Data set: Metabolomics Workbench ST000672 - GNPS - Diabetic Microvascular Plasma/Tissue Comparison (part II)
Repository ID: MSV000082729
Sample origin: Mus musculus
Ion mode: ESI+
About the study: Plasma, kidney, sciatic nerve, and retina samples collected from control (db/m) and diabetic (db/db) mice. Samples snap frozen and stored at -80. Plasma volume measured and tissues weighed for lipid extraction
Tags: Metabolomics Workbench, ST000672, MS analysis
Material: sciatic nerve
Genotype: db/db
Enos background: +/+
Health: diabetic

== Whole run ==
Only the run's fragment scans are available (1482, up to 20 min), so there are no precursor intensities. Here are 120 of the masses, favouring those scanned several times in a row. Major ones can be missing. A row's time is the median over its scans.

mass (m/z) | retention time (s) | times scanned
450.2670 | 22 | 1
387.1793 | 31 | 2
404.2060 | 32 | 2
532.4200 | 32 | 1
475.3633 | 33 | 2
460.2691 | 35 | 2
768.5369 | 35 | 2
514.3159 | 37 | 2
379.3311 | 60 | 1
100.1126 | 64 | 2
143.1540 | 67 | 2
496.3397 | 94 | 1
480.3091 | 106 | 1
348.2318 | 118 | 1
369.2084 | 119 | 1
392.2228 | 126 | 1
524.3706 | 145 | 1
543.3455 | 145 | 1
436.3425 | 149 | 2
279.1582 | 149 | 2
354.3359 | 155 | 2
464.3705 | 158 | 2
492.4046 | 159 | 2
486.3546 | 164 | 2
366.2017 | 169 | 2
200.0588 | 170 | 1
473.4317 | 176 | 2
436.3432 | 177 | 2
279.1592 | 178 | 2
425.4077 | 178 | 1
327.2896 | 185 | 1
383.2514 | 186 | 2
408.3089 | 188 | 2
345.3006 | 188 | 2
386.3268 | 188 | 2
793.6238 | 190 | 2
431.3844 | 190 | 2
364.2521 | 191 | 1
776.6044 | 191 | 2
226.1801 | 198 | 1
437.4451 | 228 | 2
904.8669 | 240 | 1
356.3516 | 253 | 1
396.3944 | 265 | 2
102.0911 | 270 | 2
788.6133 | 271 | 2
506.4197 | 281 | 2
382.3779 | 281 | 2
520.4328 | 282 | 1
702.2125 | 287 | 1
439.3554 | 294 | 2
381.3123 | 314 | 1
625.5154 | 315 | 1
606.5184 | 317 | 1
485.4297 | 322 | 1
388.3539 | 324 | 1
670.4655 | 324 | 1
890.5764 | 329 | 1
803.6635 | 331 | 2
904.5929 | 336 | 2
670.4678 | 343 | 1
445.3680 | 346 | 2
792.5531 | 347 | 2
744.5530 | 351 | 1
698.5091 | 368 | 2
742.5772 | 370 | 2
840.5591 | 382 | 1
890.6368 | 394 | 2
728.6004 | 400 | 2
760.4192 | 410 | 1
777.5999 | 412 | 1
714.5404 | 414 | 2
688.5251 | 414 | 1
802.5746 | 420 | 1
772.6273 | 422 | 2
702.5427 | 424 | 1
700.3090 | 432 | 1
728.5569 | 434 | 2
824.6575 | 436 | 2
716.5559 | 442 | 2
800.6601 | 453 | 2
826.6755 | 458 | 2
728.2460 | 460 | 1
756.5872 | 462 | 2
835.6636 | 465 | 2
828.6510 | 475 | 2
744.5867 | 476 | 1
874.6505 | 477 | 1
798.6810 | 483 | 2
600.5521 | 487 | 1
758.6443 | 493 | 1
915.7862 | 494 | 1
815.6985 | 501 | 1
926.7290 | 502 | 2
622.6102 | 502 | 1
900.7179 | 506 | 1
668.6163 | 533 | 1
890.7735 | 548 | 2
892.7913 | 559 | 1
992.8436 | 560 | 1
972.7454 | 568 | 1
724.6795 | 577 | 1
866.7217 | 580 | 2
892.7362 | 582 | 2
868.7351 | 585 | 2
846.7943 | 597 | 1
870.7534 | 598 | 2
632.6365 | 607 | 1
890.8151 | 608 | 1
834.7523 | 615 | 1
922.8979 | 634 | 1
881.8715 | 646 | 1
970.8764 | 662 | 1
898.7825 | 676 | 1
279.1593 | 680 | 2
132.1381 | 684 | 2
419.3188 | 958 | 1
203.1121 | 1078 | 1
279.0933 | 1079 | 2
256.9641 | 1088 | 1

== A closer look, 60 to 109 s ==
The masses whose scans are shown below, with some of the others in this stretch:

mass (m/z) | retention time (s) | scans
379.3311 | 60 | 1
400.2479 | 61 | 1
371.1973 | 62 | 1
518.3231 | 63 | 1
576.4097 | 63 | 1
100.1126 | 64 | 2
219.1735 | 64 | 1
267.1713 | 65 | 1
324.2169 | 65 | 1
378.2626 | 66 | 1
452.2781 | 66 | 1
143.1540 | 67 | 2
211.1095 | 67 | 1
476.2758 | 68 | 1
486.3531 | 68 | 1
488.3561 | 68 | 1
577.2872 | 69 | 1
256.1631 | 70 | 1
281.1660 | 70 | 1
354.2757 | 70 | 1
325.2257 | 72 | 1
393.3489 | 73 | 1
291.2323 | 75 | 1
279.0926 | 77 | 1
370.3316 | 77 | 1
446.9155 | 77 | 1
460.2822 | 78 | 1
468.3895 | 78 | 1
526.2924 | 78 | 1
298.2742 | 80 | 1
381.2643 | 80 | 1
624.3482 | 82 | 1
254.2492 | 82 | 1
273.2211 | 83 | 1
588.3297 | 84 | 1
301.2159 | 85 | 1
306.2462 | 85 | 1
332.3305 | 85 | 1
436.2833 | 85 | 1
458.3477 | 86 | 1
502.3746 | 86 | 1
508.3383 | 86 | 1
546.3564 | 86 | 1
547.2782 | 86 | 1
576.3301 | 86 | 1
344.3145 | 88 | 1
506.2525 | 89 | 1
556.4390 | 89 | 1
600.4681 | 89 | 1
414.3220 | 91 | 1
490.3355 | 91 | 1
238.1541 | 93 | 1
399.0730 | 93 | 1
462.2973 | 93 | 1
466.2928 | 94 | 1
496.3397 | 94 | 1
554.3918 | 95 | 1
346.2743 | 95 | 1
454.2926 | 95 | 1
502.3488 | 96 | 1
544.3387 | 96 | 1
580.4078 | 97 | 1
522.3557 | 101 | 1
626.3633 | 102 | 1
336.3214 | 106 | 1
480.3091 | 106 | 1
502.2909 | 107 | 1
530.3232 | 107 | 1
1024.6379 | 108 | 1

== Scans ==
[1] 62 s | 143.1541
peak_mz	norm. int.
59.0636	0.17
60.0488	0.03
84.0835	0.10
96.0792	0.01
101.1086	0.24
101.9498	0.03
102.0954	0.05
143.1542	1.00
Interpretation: Tentative composition C8H19N2+. The call may need more than this one scan.

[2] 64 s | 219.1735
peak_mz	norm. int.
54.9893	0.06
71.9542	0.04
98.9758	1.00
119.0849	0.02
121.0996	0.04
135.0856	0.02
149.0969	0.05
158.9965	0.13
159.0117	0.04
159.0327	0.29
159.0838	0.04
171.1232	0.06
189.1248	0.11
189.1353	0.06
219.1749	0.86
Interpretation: Tentative composition C15H23O+. The call may need more than this one scan. Much of the strong signal is not assigned to this ion.

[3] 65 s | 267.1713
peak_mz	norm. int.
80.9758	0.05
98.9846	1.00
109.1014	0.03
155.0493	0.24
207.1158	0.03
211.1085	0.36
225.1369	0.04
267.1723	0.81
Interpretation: Best structure, with high confidence: Tributyl phosphate, CCCCOP(=O)(OCCCC)OCCCC (C12H27O4P, [M+H]+). Estimated probability 0.92. Likely class: Organic phosphoric acids and derivatives.
Fragment ions: m/z 98.9846 H4O4P+ | m/z 211.1085 C8H20O4P+ (piece *OP(=O)(OCCCC)OCCCC) | m/z 267.1723 C12H28O4P+ (precursor)
Candidates for C12H27O4P [M+H]+, with the chance of each: Tributyl phosphate, CCCCOP(=O)(OCCCC)OCCCC (0.92) | other (0.08)

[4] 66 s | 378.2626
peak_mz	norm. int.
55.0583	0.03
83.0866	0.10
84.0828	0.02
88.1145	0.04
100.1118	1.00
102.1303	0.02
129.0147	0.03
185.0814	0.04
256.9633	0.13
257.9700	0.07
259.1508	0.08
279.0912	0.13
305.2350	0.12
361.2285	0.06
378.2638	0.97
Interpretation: Likely formula C22H35NO4 ([M+H]+, ion C22H36NO4+). Estimated probability 0.92.
Fragment ions: m/z 83.0866 C6H11+ | m/z 100.1118 C6H14N+ | m/z 185.0814 C9H13O4+ | m/z 305.2350 C19H31NO2+• | m/z 378.2638 C22H36NO4+ (precursor)

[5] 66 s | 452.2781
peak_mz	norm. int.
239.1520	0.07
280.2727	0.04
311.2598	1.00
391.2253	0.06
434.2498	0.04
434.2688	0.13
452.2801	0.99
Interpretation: Lipid: LPE 16:1 (C21H42NO7P, [M+H]+).
Fragment ions: m/z 311.2598 C19H35O3+ | m/z 391.2253 C19H36O6P+ (loss of C2H7NO) | m/z 434.2688 C21H41NO6P+ (loss of H2O) | m/z 452.2801 C21H43NO7P+ (precursor)

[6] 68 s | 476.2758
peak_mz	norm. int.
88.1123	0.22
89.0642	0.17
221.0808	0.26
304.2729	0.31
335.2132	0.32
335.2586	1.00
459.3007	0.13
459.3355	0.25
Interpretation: [M+H]+ of LPE 18:3, C23H42NO7P (rule-based lipid annotation).
Fragment ions: m/z 88.1123 C5H14N+ | m/z 221.0808 C12H13O4+ | m/z 335.2586 C21H35O3+

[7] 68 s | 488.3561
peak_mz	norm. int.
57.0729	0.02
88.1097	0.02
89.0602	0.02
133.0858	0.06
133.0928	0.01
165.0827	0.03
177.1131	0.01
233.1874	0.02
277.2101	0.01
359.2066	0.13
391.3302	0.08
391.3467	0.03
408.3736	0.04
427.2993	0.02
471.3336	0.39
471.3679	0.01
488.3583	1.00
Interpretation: The ion is C26H50NO7+. Estimated probability 0.95.
Fragment ions: m/z 359.2066 C18H31O7+ | m/z 471.3336 C26H47O7+ (loss of NH3) | m/z 488.3583 C26H50NO7+ (precursor)

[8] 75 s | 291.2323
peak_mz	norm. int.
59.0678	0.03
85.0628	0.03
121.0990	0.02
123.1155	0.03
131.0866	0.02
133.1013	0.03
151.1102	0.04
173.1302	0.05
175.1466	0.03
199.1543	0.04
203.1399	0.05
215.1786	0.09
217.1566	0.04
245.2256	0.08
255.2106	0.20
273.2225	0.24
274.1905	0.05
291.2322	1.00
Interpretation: The ion is C19H31O2+. Estimated probability 0.99.
Fragment ions: m/z 131.0866 C10H11+ | m/z 133.1013 C10H13+ | m/z 215.1786 C16H23+ (loss of C3H8O2) | m/z 245.2256 C18H29+ (loss of CH2O2) | m/z 255.2106 C19H27+ (loss of 2 H2O) | m/z 273.2225 C19H29O+ (loss of H2O) | m/z 291.2322 C19H31O2+ (precursor)

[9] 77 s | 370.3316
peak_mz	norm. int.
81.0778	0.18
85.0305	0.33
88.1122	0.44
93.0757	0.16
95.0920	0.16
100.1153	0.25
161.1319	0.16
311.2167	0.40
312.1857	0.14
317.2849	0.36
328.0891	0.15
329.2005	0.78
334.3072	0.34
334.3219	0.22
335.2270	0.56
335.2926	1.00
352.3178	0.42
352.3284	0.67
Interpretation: The ion is C22H44NO3+.

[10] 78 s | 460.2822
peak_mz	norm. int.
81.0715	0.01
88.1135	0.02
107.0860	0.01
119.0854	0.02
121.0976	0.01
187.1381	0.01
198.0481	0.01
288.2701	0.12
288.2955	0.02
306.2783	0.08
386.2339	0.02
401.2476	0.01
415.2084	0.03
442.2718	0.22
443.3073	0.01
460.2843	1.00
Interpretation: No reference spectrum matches. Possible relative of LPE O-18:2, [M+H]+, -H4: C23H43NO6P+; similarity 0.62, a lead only. Candidate ion formulas, none certain: C25H38N3O5+, score 0.10. Losses from the precursor: H2O to 442.2718. By mass alone: 119.0854 C9H11+.

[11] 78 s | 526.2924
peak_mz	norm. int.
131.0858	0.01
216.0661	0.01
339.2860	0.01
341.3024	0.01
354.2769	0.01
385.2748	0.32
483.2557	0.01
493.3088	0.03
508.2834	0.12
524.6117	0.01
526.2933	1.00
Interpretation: Fragments are those of a lysophosphatidylethanolamine. Mass fits LPE 22:6, C27H44NO7P, as [M+H]+. The chain is known only by its carbons and double bonds.
Fragment ions: m/z 131.0858 C10H11+ | m/z 385.2748 C25H37O3+ | m/z 508.2834 C27H43NO6P+ (loss of H2O) | m/z 526.2933 C27H45NO7P+ (precursor)

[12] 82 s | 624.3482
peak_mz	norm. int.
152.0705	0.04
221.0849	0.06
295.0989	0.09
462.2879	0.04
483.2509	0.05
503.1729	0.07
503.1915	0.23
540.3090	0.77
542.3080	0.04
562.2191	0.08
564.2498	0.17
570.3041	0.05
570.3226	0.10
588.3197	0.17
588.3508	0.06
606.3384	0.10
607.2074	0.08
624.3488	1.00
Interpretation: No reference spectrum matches. Candidate ion formulas, none certain: C34H51NNaO8+, score 0.18. Losses from the precursor: H2O to 606.3384.

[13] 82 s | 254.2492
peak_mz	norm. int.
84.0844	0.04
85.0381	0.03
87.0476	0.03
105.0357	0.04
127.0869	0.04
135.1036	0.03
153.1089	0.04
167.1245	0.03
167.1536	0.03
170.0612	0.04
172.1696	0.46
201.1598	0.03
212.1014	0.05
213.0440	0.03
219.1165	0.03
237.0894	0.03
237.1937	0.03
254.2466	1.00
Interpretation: Likely formula C16H31NO ([M+H]+, ion C16H32NO+). A better scan would help confirm this. Estimated probability 0.77.
Fragment ions: m/z 172.1696 C10H22NO+ (loss of C6H10) | m/z 254.2466 C16H32NO+ (precursor)

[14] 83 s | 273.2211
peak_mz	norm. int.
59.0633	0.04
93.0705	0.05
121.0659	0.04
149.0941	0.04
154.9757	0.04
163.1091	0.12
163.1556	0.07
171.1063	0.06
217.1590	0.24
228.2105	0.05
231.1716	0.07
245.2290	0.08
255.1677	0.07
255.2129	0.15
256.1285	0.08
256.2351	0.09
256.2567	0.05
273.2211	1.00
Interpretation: The ion is C19H29O+.

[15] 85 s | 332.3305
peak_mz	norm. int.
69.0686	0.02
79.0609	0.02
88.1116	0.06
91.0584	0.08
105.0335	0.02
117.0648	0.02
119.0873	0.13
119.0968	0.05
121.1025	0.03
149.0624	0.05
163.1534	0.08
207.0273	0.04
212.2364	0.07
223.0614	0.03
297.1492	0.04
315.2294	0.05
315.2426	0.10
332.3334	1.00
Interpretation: Tentative composition C23H42N+.

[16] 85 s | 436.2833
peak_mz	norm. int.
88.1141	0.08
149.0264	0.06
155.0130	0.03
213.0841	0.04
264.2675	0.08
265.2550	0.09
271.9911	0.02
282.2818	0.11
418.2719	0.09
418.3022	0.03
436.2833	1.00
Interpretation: The ion is C21H43NO6P+. A better scan would help confirm this.

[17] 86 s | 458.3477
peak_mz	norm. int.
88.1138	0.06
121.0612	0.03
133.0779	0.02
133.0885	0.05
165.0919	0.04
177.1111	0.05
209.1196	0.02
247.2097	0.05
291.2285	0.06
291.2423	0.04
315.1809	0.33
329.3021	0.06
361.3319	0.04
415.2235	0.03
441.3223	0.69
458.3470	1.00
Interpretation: Likely formula C25H44O6 ([M+NH4]+, ion C25H48NO6+). Estimated probability 0.97. Likely class: Benzene and substituted derivatives.
Fragment ions: m/z 165.0919 C10H13O2+ | m/z 315.1809 C16H27O6+ | m/z 361.3319 C21H45O4+ (loss of C4H3NO2) | m/z 441.3223 C25H45O6+ (loss of NH3) | m/z 458.3470 C25H48NO6+ (precursor)
Candidates for C25H44O6 [M+NH4]+, with the chance of each: CCCCCCC(C)(C)c1ccc(OCCOCCOCCOCCOCCO)cc1 (0.50) | CCCCCCCCCc1ccc(OCCOCCOCCOCCOCCO)cc1 (0.06) | CCC(C)CCC(CC)c1ccc(OCCOCCOCCOCCOCCO)cc1 (0.04) | CCCCCC(C)(CC)c1ccc(OCCOCCOCCOCCOCCO)cc1 (0.04) | other (0.36)

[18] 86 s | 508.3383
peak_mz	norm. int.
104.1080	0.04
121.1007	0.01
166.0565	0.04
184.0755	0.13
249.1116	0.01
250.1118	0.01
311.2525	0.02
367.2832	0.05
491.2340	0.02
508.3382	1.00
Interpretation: Tentatively the lipid LPC 17:1 (C25H50NO7P, [M+H]+). Estimated probability 0.53.
Fragment ions: m/z 104.1080 C5H14NO+ | m/z 121.1007 C9H13+ | m/z 184.0755 C12H10NO+ | m/z 249.1116 C14H17O4+ | m/z 367.2832 C22H39O4+ | m/z 508.3382 C25H51NO7P+ (precursor)

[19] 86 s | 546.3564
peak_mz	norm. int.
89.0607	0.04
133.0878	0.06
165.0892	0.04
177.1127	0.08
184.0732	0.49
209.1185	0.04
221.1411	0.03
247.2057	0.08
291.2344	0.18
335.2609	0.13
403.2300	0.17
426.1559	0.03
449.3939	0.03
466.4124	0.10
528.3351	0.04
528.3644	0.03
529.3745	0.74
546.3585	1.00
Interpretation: Likely formula C28H52NO7P ([M+H]+, ion C28H53NO7P+).

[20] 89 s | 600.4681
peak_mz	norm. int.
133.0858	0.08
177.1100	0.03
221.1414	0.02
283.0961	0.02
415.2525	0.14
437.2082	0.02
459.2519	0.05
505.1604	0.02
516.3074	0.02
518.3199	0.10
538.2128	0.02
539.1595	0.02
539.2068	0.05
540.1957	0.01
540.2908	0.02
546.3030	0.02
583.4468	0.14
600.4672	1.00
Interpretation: The ion is C30H66NO10+. A better scan would help confirm this.

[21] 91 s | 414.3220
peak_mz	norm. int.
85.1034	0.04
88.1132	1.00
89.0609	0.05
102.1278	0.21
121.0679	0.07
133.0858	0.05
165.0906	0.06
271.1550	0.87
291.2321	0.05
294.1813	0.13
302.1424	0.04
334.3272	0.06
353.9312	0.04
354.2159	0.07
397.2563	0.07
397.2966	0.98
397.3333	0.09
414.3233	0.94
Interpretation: The ion is C23H44NO5+. Estimated probability 0.99.
Fragment ions: m/z 165.0906 C10H13O2+ | m/z 271.1550 C14H23O5+ | m/z 397.2966 C23H41O5+ (loss of NH3) | m/z 414.3233 C23H44NO5+ (precursor)

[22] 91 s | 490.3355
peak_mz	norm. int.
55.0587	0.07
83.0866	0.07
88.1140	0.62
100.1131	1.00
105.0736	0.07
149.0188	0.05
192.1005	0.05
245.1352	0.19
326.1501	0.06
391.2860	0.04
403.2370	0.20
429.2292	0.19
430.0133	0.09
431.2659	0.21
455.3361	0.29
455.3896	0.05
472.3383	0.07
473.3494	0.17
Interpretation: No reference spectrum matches. Formula: undetermined. Losses from the precursor: C3H9N to 431.2659. By mass alone: 100.1131 C6H14N+, 83.0866 C6H11+.

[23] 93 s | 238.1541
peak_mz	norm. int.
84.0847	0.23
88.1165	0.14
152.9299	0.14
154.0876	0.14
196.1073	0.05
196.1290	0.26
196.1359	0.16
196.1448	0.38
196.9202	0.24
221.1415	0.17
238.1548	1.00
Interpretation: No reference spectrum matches. Formula: undetermined. Losses from the precursor: C2H2O to 196.1448, C3H6 to 196.1073.

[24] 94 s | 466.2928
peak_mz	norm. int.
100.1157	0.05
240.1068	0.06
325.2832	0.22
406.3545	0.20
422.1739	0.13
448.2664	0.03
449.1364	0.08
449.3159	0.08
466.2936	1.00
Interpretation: The ion is C22H45NO7P+. A better scan would help confirm this.

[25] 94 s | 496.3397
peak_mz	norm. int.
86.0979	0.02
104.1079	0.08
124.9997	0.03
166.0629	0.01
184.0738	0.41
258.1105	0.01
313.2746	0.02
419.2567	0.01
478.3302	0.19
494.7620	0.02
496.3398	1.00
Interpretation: Lipid: LPC 16:0 (C24H50NO7P, [M+H]+).
Fragment ions: m/z 104.1079 C5H14NO+ | m/z 124.9997 C2H6O4P+ | m/z 184.0738 C5H15NO4P+ | m/z 313.2746 C19H37O3+ | m/z 478.3302 C24H49NO6P+ (loss of H2O) | m/z 496.3398 C24H51NO7P+ (precursor)

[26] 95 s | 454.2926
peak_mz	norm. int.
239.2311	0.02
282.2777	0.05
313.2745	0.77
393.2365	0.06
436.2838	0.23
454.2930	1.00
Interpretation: lysophosphatidylethanolamine; LPE 16:0; C21H44NO7P; [M+H]+.
Fragment ions: m/z 282.2777 C18H36NO+ | m/z 313.2745 C19H37O3+ | m/z 436.2838 C21H43NO6P+ (loss of H2O) | m/z 454.2930 C21H45NO7P+ (precursor)

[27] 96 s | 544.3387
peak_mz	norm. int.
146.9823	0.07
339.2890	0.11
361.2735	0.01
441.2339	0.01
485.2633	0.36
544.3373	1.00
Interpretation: Likely formula C26H52NO7P ([M+Na]+, ion C26H52NNaO7P+). Estimated probability 0.98. Likely class: Glycerophospholipids.
Fragment ions: m/z 146.9823 C2H5NaO4P+ | m/z 485.2633 C23H43NaO7P+ (loss of C3H9N) | m/z 544.3373 C26H52NNaO7P+ (precursor)

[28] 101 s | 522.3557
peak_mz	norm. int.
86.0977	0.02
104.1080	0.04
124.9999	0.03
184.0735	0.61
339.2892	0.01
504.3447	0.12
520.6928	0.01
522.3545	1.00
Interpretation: Comes out with scan 27, and the two masses fit one molecule, C26H52NO7P, as [M+Na]+ there and [M+H]+ here. Level 3: LPC 18:1 | C26H52NO7P | [M+H]+. Double-bond position and branching are not determined.
Fragment ions: m/z 104.1080 C5H14NO+ | m/z 124.9999 C2H6O4P+ | m/z 184.0735 C5H15NO4P+ | m/z 504.3447 C26H51NO6P+ (loss of H2O) | m/z 522.3545 C26H53NO7P+ (precursor)

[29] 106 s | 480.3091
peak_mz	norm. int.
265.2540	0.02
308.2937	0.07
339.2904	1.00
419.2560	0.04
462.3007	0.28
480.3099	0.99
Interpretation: Level 3: LPE 18:1 | C23H46NO7P | [M+H]+.
Fragment ions: m/z 308.2937 C20H38NO+ | m/z 339.2904 C21H39O3+ | m/z 419.2560 C21H40O6P+ (loss of C2H7NO) | m/z 462.3007 C23H45NO6P+ (loss of H2O) | m/z 480.3099 C23H47NO7P+ (precursor)

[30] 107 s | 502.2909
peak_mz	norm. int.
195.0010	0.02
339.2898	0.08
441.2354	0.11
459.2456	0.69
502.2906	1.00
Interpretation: Comes out with scan 29, and the two masses fit one molecule, C23H46NO7P, as [M+H]+ there and [M+Na]+ here. The ion is then C23H46NNaO7P+.

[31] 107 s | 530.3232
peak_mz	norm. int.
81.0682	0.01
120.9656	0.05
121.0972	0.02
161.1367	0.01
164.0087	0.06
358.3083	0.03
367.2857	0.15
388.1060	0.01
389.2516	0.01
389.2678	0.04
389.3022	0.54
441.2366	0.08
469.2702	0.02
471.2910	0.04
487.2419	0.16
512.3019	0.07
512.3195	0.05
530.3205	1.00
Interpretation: [M+H]+ of LPE 22:4, C27H48NO7P (rule-based lipid annotation). Double-bond position and branching are not determined.
Fragment ions: m/z 367.2857 C22H39O4+ | m/z 389.2678 C24H37O4+ | m/z 530.3205 C27H49NO7P+ (precursor)

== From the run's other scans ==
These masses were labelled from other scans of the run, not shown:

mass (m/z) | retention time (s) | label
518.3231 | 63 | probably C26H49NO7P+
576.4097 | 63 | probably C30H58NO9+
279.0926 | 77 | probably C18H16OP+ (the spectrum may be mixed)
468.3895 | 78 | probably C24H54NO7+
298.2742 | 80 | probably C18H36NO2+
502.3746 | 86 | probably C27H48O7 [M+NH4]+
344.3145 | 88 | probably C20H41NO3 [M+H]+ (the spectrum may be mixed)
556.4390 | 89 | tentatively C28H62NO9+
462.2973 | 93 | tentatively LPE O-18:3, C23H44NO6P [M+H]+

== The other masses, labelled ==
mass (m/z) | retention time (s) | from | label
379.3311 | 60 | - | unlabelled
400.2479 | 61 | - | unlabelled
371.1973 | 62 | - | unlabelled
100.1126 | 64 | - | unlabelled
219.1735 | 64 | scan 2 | tentatively C15H23O+ (the spectrum may be mixed)
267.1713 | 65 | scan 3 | Tributyl phosphate, C12H27O4P [M+H]+, usually a lab contaminant
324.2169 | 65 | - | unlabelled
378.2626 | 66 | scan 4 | probably C22H35NO4 [M+H]+
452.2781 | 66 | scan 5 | LPE 16:1, C21H42NO7P [M+H]+
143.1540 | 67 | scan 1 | tentatively C8H19N2+
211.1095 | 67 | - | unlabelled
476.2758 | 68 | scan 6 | LPE 18:3, C23H42NO7P [M+H]+
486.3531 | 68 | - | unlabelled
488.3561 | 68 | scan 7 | C26H50NO7+
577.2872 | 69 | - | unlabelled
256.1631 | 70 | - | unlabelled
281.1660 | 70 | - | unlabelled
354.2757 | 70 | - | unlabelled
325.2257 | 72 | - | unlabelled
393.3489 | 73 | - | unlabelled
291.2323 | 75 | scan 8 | C19H31O2+
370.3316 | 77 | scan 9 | probably C22H44NO3+
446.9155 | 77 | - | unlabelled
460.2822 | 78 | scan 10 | unlabelled
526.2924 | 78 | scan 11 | LPE 22:6, C27H44NO7P [M+H]+
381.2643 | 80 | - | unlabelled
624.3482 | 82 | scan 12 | unlabelled
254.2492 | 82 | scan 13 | probably C16H31NO [M+H]+
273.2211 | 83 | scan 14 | probably C19H29O+
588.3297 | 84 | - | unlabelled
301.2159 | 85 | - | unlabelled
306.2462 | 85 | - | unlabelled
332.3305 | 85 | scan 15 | tentatively C23H42N+
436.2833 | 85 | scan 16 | probably C21H43NO6P+
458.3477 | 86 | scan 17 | probably C25H44O6 [M+NH4]+
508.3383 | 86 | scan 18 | tentatively LPC 17:1, C25H50NO7P [M+H]+
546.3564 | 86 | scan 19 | probably C28H52NO7P [M+H]+
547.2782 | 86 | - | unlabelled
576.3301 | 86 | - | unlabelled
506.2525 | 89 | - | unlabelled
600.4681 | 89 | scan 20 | probably C30H66NO10+
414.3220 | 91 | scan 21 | C23H44NO5+
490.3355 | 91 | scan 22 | unlabelled
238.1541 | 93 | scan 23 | unlabelled
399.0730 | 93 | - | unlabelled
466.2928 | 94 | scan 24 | probably C22H45NO7P+
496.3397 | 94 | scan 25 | LPC 16:0, C24H50NO7P [M+H]+
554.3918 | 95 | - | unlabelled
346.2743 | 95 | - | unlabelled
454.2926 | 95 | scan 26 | LPE 16:0, C21H44NO7P [M+H]+
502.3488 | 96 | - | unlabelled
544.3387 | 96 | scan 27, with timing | probably [M+Na]+ of the molecule that gives 522.3557 (LPC 18:1)
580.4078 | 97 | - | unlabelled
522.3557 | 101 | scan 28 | LPC 18:1, C26H52NO7P [M+H]+
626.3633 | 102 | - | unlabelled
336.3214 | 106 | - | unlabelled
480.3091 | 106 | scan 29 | LPE 18:1, C23H46NO7P [M+H]+
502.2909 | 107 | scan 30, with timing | probably [M+Na]+ of the molecule that gives 480.3091 (LPE 18:1)
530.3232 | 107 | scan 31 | LPE 22:4, C27H48NO7P [M+H]+
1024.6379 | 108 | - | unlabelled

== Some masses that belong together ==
- At 101 s, 2 masses probably come from one molecule, LPC 18:1 (C26H52NO7P): 522.3557 [M+H]+ and 544.3387 [M+Na]+.
- At 106 s, 2 masses probably come from one molecule, LPE 18:1 (C23H46NO7P): 480.3091 [M+H]+ and 502.2909 [M+Na]+.